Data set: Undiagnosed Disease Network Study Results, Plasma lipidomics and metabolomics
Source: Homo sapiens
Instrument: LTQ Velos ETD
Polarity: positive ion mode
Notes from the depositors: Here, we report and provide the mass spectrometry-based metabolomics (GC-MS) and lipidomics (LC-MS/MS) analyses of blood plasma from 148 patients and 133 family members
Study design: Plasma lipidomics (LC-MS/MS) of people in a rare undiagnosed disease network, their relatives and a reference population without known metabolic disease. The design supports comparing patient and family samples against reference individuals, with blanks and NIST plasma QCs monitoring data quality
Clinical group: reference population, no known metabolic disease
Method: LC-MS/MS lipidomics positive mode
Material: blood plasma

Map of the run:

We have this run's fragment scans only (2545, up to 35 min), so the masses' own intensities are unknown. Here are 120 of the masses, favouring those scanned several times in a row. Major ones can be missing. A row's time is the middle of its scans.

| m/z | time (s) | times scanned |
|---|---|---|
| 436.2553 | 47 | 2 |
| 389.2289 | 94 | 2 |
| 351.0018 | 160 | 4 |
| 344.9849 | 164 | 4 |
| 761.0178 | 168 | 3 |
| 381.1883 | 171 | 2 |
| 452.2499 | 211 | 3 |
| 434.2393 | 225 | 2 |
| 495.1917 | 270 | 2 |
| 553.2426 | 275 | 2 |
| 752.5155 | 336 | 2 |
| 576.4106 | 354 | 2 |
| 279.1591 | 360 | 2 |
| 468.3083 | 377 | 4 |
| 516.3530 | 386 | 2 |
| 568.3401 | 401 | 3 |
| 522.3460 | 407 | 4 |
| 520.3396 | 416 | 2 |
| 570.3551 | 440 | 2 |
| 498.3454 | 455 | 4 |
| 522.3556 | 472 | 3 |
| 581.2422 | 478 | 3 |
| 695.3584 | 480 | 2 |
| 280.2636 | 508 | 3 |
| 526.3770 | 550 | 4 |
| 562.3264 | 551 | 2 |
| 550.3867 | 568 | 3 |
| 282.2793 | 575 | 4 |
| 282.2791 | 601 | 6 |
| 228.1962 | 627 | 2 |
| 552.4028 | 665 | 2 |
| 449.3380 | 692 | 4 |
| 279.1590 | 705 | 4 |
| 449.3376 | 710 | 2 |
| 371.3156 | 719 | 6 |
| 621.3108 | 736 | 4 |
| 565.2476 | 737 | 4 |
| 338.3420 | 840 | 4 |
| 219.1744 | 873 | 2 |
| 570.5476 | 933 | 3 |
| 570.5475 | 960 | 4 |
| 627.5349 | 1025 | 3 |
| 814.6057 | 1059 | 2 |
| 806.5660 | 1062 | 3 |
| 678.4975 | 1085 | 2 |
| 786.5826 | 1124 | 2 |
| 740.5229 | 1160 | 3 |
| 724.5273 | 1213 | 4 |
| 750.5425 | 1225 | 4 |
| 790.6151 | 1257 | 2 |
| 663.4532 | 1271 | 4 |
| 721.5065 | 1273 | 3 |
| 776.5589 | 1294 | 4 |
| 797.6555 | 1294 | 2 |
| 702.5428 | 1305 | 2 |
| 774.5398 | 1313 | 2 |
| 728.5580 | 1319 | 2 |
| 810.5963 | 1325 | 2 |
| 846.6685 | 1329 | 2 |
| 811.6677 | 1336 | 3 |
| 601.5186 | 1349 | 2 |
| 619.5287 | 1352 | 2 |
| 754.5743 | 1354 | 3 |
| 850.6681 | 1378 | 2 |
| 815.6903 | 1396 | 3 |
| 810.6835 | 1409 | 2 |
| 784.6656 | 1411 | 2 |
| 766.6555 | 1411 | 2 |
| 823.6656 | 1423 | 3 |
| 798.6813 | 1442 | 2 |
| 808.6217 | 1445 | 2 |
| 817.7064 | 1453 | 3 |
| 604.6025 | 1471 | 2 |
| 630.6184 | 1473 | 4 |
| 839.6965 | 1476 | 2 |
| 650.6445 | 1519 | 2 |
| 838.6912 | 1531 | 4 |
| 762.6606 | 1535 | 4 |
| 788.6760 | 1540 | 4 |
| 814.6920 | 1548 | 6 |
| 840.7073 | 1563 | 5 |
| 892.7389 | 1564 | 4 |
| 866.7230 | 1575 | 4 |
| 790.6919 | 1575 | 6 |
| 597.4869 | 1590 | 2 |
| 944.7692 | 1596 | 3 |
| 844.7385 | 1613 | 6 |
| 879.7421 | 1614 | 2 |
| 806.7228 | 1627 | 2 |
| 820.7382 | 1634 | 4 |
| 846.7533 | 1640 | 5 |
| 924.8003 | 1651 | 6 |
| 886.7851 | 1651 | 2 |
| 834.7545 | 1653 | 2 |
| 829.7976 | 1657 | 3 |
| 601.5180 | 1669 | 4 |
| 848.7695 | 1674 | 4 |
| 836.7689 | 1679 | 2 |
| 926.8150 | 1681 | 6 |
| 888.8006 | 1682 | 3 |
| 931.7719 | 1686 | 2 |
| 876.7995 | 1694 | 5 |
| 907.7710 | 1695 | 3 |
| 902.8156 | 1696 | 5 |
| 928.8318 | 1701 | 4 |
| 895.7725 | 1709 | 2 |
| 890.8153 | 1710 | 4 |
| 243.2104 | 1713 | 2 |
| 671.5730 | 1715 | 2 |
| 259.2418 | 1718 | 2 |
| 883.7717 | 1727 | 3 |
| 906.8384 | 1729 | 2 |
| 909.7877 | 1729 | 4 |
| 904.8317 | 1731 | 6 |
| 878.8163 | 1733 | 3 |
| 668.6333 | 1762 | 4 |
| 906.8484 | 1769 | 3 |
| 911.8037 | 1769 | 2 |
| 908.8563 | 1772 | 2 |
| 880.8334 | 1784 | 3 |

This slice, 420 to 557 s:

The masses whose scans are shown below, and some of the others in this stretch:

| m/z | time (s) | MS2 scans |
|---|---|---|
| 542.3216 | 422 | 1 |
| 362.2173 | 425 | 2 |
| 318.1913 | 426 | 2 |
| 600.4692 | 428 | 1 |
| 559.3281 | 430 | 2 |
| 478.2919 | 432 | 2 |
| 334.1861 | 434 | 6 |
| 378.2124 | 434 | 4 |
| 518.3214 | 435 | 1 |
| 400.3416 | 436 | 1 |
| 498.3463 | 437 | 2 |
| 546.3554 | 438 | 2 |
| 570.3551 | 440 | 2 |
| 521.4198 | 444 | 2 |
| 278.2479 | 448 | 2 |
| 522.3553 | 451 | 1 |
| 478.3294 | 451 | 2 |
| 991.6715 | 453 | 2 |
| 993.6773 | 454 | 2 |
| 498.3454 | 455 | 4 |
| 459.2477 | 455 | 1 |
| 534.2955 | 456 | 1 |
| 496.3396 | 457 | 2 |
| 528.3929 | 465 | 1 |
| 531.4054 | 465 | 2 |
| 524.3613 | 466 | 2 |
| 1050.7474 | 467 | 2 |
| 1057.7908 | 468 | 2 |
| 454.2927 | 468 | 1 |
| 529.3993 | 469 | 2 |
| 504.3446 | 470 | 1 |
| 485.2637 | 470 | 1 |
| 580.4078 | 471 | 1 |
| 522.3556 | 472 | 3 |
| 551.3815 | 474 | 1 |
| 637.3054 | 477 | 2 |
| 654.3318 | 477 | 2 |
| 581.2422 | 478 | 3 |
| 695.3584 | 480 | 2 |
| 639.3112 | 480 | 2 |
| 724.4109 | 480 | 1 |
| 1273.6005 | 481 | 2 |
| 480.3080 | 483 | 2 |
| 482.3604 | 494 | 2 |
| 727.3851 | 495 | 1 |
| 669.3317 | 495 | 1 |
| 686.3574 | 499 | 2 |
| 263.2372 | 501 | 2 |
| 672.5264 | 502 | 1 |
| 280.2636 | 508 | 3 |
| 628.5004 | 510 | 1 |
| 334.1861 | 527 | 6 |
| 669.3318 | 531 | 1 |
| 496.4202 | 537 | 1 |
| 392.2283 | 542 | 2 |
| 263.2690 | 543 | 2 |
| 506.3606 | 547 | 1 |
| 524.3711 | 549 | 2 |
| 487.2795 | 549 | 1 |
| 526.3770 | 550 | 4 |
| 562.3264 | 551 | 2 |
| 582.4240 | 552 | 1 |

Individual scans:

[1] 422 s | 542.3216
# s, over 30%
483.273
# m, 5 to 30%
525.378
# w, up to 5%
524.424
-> C26H50NNaO7P+; most likely C26H50NO7P as [M+Na]+. No structure assigned. Estimated probability 0.92. Class: Glycerophospholipids. A better scan would help confirm this.

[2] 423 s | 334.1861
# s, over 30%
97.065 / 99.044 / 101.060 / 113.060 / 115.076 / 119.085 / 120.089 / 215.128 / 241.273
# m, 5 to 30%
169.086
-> C15H28NO7+; most likely C15H24O7 as [M+NH4]+. No structure assigned. A better scan would help confirm this. Estimated probability 0.75.
Peaks:
- 97.065 C6H9O+
- 99.044 C5H7O2+
- 101.060 C5H9O2+
- 113.060 C6H9O2+
- 115.076 C6H11O2+
- 119.085 C9H11+
- 169.086 C9H13O3+ loss of C6H15NO4
- 215.128 C11H19O4+ loss of C4H9NO3

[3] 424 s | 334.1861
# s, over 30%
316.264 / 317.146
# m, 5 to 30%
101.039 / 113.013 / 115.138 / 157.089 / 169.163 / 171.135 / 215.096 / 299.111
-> Ion formula C15H28NO7+; adduct and structure open. A better scan would help confirm this.

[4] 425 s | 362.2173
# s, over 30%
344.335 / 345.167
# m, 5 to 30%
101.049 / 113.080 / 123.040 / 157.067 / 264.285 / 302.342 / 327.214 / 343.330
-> Ion formula C17H32NO7+; adduct and structure open. A better scan would help confirm this.

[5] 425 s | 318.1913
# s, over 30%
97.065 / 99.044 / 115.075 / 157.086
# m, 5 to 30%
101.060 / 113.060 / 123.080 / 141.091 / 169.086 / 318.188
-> C15H28NO6+; most likely C15H24O6 as [M+NH4]+. No structure assigned. Estimated probability 0.88.
Peaks:
- 97.065 C6H9O+
- 99.044 C5H7O2+
- 101.060 C5H9O2+
- 113.060 C6H9O2+
- 115.075 C6H11O2+
- 123.080 C8H11O+ loss of C7H17NO5
- 141.091 C8H13O2+ loss of C7H15NO4
- 157.086 C8H13O3+ loss of C7H15NO3
- 169.086 C9H13O3+ loss of C6H15NO3
- 318.188 C15H28NO6+ precursor
Structure candidates for C15H24O6 [M+NH4]+, most likely first:
- 11% CC=COC1C(C2COC(C)(C)O2)OC2OC(C)(C)OC21
- 89% not listed

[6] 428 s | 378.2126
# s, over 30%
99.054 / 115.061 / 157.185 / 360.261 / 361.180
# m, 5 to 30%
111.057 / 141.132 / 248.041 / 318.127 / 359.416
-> Tentative composition C17H32NO8+. A better scan would help confirm this.

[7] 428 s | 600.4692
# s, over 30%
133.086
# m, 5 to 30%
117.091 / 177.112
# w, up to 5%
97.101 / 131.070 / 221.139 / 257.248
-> [M+NH4]+ of C30H62O10: Polidocanol, CCCCCCCCCCCCOCCOCCOCCOCCOCCOCCOCCOCCOCCO, or an isomer much like it. Estimated probability 0.91. Class: Organooxygen compounds.
Peaks:
- 97.101 C7H13+
- 117.091 C6H13O2+
- 131.070 C6H11O3+
- 133.086 C6H13O3+
- 177.112 C8H17O4+
- 221.139 C10H21O5+
- 257.248 C16H33O2+

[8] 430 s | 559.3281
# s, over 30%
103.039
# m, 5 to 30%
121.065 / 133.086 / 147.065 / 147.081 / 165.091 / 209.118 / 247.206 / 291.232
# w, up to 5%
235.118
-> Ranked ion formulas (unconfirmed): C32H47O8+ 0.32; C33H43N4O4+ 0.09. Low-mass fragments fit 147.065 C6H11O4+, 133.086 C6H13O3+, 121.065 C8H9O+, 103.039 C4H7O3+.

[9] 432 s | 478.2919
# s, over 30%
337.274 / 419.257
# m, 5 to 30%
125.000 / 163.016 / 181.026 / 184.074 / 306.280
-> Ion formula C23H45NO7P+; adduct and structure open. Estimated probability 1.00. Class: Glycerophospholipids.
Peaks:
- 125.000 C2H6O4P+
- 163.016 C5H8O4P+
- 181.026 C5H10O5P+
- 184.074 C5H15NO4P+
- 306.280 C20H36NO+ loss of C3H9O6P
- 337.274 C21H37O3+ loss of C2H8NO4P
- 419.257 C21H40O6P+ loss of C2H5NO

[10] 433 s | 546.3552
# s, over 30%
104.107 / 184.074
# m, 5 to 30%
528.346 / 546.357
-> [M+H]+ of LPC 20:3, C28H52NO7P (rule-based lipid annotation). Double-bond position and branching are not determined.
Peaks:
- 104.107 C5H14NO+
- 184.074 C5H15NO4P+
- 528.346 C28H51NO6P+ loss of H2O
- 546.357 C28H53NO7P+ precursor

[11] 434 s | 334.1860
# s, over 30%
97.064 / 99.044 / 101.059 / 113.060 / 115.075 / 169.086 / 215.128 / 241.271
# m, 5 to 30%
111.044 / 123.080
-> Tentative composition C15H28NO7+. A better scan would help confirm this. Estimated probability 0.85.
Peaks:
- 97.064 C6H9O+
- 99.044 C5H7O2+
- 101.059 C5H9O2+
- 111.044 C6H7O2+
- 113.060 C6H9O2+
- 115.075 C6H11O2+
- 123.080 C8H11O+
- 169.086 C9H13O3+ loss of C6H15NO4
- 215.128 C11H19O4+ loss of C4H9NO3

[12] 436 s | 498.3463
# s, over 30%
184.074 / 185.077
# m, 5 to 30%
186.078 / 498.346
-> Ion formula C24H51NO7P+; adduct and structure open. Estimated probability 0.93. Class: Glycerophospholipids. The selected precursor is its M+2 isotope peak.

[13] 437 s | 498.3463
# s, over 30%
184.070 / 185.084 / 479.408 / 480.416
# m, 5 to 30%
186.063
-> Tentative composition C24H51NO7P+. The selected precursor is its M+2 isotope peak.

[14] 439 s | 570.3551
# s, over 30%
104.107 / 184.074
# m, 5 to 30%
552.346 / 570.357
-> lysophosphatidylcholine; LPC 22:5; C30H52NO7P; [M+H]+. The chain is known only by its carbons and double bonds.
Peaks:
- 104.107 C5H14NO+
- 184.074 C5H15NO4P+
- 552.346 C30H51NO6P+ loss of H2O
- 570.357 C30H53NO7P+ precursor

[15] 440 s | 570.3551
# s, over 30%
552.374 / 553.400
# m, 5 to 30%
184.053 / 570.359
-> Tentative composition C30H53NO7P+. A better scan would help confirm this. Much of the strong signal is not assigned to this ion.

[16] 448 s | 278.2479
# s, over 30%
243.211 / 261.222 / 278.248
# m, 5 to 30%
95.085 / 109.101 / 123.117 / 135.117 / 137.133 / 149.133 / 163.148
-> Ion formula C18H32NO+; adduct and structure open. Estimated probability 0.98.
Peaks:
- 95.085 C7H11+ loss of C11H21NO
- 109.101 C8H13+ loss of C10H19NO
- 123.117 C9H15+ loss of C9H17NO
- 135.117 C10H15+ loss of C8H17NO
- 137.133 C10H17+ loss of C8H15NO
- 149.133 C11H17+ loss of C7H15NO
- 163.148 C12H19+ loss of C6H13NO
- 243.211 C18H27+ loss of H2O + NH3
- 261.222 C18H29O+ loss of NH3
- 278.248 C18H32NO+ precursor

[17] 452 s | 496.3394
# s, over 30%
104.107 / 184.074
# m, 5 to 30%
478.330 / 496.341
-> [M+H]+ of LPC 16:0, C24H50NO7P (rule-based lipid annotation). Branching and the place of the chain on the backbone are not determined.
Peaks:
- 104.107 C5H14NO+
- 184.074 C5H15NO4P+
- 478.330 C24H49NO6P+ loss of H2O
- 496.341 C24H51NO7P+ precursor

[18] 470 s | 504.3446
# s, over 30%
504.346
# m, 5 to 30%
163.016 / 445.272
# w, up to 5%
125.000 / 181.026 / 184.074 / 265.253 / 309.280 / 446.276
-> Ion formula C26H51NO6P+; adduct and structure open. Estimated probability 0.98. Class: Glycerophospholipids.
Peaks:
- 125.000 C2H6O4P+
- 163.016 C5H8O4P+
- 181.026 C5H10O5P+
- 184.074 C5H15NO4P+
- 265.253 C18H33O+
- 309.280 C20H37O2+ loss of C6H14NO4P
- 445.272 C23H42O6P+ loss of C3H9N
- 504.346 C26H51NO6P+ precursor

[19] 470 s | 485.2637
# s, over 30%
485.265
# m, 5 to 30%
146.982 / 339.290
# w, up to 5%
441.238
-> C23H43NaO7P+; most likely C23H43O7P as [M+Na]+. No structure assigned. Estimated probability 0.95. Class: Glycerophospholipids.
Peaks:
- 146.982 C2H5NaO4P+
- 339.290 C21H39O3+ loss of C2H4NaO4P
- 441.238 C21H39NaO6P+ loss of C2H4O
- 485.265 C23H43NaO7P+ precursor
Structure candidates for C23H43O7P [M+Na]+, most likely first:
- 17% CCCCCCCCC=CCCCCCCCC(=O)OCC(O)COP1(=O)OCCO1 (in silico)
- 3% C=COP(=O)(O)OCC(O)COC(=O)CCCCCCCC=CCCCCCCCC (in silico)
- 80% not listed

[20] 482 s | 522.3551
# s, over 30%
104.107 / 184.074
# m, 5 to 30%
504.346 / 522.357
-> Level 3: LPC 18:1 | C26H52NO7P | [M+H]+. Double-bond position and branching are not determined.
Peaks:
- 104.107 C5H14NO+
- 184.074 C5H15NO4P+
- 504.346 C26H51NO6P+ loss of H2O
- 522.357 C26H53NO7P+ precursor

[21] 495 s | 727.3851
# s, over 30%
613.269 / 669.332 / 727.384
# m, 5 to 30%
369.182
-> Formula C38H47FN10O4 ([M+H]+), rings plus double bonds: 20. No structure assigned.
Peaks:
- 613.269 C32H34FN8O4+ loss of C6H14N2
- 669.332 C36H42FN8O4+ loss of C2H6N2
- 727.384 C38H48FN10O4+ precursor

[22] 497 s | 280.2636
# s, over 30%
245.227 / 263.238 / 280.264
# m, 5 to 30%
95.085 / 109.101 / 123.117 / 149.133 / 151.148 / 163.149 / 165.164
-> Ion formula C18H34NO+; adduct and structure open. Estimated probability 1.00.
Peaks:
- 95.085 C7H11+ loss of C11H23NO
- 109.101 C8H13+ loss of C10H21NO
- 123.117 C9H15+ loss of C9H19NO
- 149.133 C11H17+ loss of C7H17NO
- 151.148 C11H19+ loss of C7H15NO
- 163.149 C12H19+ loss of C6H15NO
- 165.164 C12H21+ loss of C6H13NO
- 245.227 C18H29+ loss of H2O + NH3
- 263.238 C18H31O+ loss of NH3
- 280.264 C18H34NO+ precursor

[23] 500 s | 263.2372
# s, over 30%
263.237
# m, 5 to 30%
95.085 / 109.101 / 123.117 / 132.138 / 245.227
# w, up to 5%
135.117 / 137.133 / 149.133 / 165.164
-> Ion formula C18H31O+; adduct and structure open. Estimated probability 1.00. Class: Fatty Acyls.
Peaks:
- 95.085 C7H11+ loss of C11H20O
- 109.101 C8H13+ loss of C10H18O
- 123.117 C9H15+ loss of C9H16O
- 135.117 C10H15+ loss of C8H16O
- 137.133 C10H17+ loss of C8H14O
- 149.133 C11H17+ loss of C7H14O
- 165.164 C12H21+ loss of C6H10O
- 245.227 C18H29+ loss of H2O
- 263.237 C18H31O+ precursor

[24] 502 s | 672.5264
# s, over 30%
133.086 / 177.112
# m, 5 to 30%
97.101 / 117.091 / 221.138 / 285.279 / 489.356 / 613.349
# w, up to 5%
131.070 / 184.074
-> C34H74NO11+; most likely C34H70O11 as [M+NH4]+. No structure assigned. Estimated probability 0.93. Class: Organooxygen compounds.
Peaks:
- 97.101 C7H13+
- 117.091 C6H13O2+
- 131.070 C6H11O3+
- 133.086 C6H13O3+
- 177.112 C8H17O4+
- 221.138 C10H21O5+
- 285.279 C18H37O2+
Structure candidates for C34H70O11 [M+NH4]+, most likely first:
- 49% CCCCCCCCCCCCCCOCCOCCOCCOCCOCCOCCOCCOCCOCCOCCO
- 51% not listed

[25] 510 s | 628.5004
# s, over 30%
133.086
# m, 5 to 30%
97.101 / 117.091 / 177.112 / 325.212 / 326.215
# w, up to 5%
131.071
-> Level 3: related to the [M+NH4]+ ion of Polidocanol, CCCCCCCCCCCCOCCOCCOCCOCCOCCOCCOCCOCCOCCO, with +C2H4 (+28.0313 Da). (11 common, 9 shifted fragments) So [M+NH4]+ of C32H66O10. The link is tentative.
Peaks:
- 97.101 C7H13+
- 117.091 C6H13O2+
- 131.071 C6H11O3+
- 133.086 C6H13O3+
- 177.112 C8H17O4+

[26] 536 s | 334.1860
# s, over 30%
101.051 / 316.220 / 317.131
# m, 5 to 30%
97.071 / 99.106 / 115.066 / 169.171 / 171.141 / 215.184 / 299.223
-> Low-mass fragments fit 169.171 C10H21N2+.

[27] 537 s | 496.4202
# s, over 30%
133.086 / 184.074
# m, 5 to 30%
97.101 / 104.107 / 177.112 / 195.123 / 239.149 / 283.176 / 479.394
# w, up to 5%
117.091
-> Low-mass fragments fit 133.086 C6H13O3+, 104.107 C5H14NO+, 97.101 C7H13+. Possible markers: 133.086 (polyethylene glycol unit), 104.107 (choline).

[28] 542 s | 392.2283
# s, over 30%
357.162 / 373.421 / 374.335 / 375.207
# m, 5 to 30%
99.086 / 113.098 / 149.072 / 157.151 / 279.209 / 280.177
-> Tentative composition C18H34NO8+. A better scan would help confirm this.

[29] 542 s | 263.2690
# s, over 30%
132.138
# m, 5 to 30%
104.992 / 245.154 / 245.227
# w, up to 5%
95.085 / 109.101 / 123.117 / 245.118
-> Tentative composition C14H35N2O2+. Estimated probability 0.74.
Peaks:
- 95.085 C7H11+
- 109.101 C8H13+
- 123.117 C9H15+
- 132.138 C7H18NO+ loss of C7H17NO

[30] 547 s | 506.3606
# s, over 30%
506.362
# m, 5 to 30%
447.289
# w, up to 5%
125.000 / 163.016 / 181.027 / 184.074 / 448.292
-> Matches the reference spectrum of LPC O-18:2: C26H52NO6P, ion [M+H]+. Double-bond position and branching are not determined. (ether lysophosphatidylcholine).
Peaks:
- 125.000 C2H6O4P+
- 163.016 C5H8O4P+
- 181.027 C5H10O5P+
- 184.074 C5H15NO4P+
- 447.289 C23H44O6P+ loss of C3H9N
- 506.362 C26H53NO6P+ precursor

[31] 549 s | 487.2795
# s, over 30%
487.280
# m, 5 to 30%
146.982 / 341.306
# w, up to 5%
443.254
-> C23H45NaO7P+; most likely C23H45O7P as [M+Na]+. No structure assigned. Estimated probability 0.90. Class: Glycerophospholipids.
Peaks:
- 146.982 C2H5NaO4P+
- 341.306 C21H41O3+ loss of C2H4NaO4P
- 443.254 C21H41NaO6P+ loss of C2H4O
- 487.280 C23H45NaO7P+ precursor
Structure candidates for C23H45O7P [M+Na]+, most likely first:
- 19% CCCCCCCCCCCCCCCCCC(=O)OCC(O)COP1(=O)OCCO1 (in silico)
- 81% not listed

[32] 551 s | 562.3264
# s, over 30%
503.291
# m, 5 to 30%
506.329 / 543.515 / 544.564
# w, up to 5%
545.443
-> A weak lead: LPC 18:0, C26H54NO7P, [M+K]+. A better scan would help confirm this. Estimated probability 0.53.
Peaks:
- 503.291 C24H49KO6P+ loss of C2H5NO

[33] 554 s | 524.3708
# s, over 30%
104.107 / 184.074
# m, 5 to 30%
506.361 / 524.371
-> Appears at about the same time as scan 32, and the two masses fit one molecule, C26H54NO7P, as [M+K]+ there and [M+H]+ here. Fragments are those of a lysophosphatidylcholine. Mass fits LPC 18:0, C26H54NO7P, as [M+H]+. Branching and the place of the chain on the backbone are not determined.
Peaks:
- 104.107 C5H14NO+
- 184.074 C5H15NO4P+
- 506.361 C26H53NO6P+ loss of H2O
- 524.371 C26H55NO7P+ precursor

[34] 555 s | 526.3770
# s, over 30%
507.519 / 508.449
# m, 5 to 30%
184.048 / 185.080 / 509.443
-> Tentative composition C26H55NO7P+. The selected precursor is its M+2 isotope peak.

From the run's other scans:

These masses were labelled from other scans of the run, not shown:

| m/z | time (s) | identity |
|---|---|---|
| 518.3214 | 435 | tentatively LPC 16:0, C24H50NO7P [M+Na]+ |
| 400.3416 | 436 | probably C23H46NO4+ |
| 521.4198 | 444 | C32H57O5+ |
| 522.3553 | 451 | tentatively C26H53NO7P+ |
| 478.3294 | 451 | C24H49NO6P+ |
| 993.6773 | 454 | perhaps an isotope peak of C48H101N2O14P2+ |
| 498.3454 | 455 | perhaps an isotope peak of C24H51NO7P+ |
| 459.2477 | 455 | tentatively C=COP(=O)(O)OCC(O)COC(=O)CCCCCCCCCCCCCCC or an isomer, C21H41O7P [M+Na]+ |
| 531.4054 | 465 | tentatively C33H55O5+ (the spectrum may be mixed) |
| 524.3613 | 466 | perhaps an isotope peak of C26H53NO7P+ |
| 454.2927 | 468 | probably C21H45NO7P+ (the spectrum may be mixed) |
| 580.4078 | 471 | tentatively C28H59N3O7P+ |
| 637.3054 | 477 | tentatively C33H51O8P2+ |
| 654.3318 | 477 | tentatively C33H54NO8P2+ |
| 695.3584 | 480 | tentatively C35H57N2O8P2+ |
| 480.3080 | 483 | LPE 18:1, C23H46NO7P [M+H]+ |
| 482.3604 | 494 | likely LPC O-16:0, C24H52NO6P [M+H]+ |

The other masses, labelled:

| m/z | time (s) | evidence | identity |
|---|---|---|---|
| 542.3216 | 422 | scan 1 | probably C26H50NO7P [M+Na]+ |
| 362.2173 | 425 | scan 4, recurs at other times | probably C17H32NO7+ (perhaps background, or a peak's tail) |
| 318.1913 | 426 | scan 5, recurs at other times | probably C15H24O6 [M+NH4]+ (perhaps background, or a peak's tail) |
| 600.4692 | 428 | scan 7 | Polidocanol or an isomer, C30H62O10 [M+NH4]+, usually a lab contaminant |
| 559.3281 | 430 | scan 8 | unknown |
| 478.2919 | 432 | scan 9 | C23H45NO7P+ |
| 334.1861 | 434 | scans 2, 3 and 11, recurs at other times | probably C15H24O7 [M+NH4]+ (perhaps background, or a peak's tail) |
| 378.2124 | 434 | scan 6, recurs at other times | tentatively C17H32NO8+ (perhaps background, or a peak's tail) |
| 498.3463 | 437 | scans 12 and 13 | perhaps an isotope peak of C24H51NO7P+ |
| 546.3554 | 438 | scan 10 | LPC 20:3, C28H52NO7P [M+H]+ |
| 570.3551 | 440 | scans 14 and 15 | LPC 22:5, C30H52NO7P [M+H]+ |
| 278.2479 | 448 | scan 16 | C18H32NO+ |
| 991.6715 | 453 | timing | probably [2M+H]+ of the molecule that gives 496.3396 (LPC 16:0) |
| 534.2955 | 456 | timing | probably [M+K]+ of the molecule that gives 496.3396 (LPC 16:0) |
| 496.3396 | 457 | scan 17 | LPC 16:0, C24H50NO7P [M+H]+ |
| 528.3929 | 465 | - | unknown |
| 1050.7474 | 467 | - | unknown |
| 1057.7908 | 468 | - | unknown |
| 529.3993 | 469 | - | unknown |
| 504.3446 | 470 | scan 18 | C26H51NO6P+ |
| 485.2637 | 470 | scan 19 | probably C23H43O7P [M+Na]+ |
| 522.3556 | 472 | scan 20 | LPC 18:1, C26H52NO7P [M+H]+ |
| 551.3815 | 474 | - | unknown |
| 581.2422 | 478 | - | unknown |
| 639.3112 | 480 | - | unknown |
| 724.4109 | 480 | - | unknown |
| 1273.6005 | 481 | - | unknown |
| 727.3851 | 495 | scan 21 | probably C38H47FN10O4 [M+H]+ |
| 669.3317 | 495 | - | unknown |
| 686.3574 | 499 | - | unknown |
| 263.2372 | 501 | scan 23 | C18H31O+ |
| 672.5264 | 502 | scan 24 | probably C34H70O11 [M+NH4]+ |
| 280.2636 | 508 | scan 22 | C18H34NO+ |
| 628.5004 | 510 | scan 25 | probably C32H66O10 [M+NH4]+ |
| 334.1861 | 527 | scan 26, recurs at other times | unknown (perhaps background, or a peak's tail) |
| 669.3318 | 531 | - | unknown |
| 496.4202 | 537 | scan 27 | unknown |
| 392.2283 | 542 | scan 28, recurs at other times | tentatively C18H34NO8+ (perhaps background, or a peak's tail) |
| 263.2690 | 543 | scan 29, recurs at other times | tentatively C14H35N2O2+ (perhaps background, or a peak's tail) |
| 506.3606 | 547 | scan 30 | putatively LPC O-18:2, C26H52NO6P [M+H]+ |
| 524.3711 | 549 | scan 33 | LPC 18:0, C26H54NO7P [M+H]+ |
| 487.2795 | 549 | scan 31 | probably C23H45O7P [M+Na]+ |
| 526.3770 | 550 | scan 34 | perhaps an isotope peak of C26H55NO7P+ |
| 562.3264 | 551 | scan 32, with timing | probably [M+K]+ of the molecule that gives 524.3711 (LPC 18:0) |
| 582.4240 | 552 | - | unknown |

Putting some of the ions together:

- At 457 s, 3 masses probably come from one molecule, LPC 16:0 (C24H50NO7P): 496.3396 [M+H]+, 534.2955 [M+K]+ and 991.6715 [2M+H]+.
- At 549 s, 2 masses probably come from one molecule, LPC 18:0 (C26H54NO7P): 524.3711 [M+H]+ and 562.3264 [M+K]+.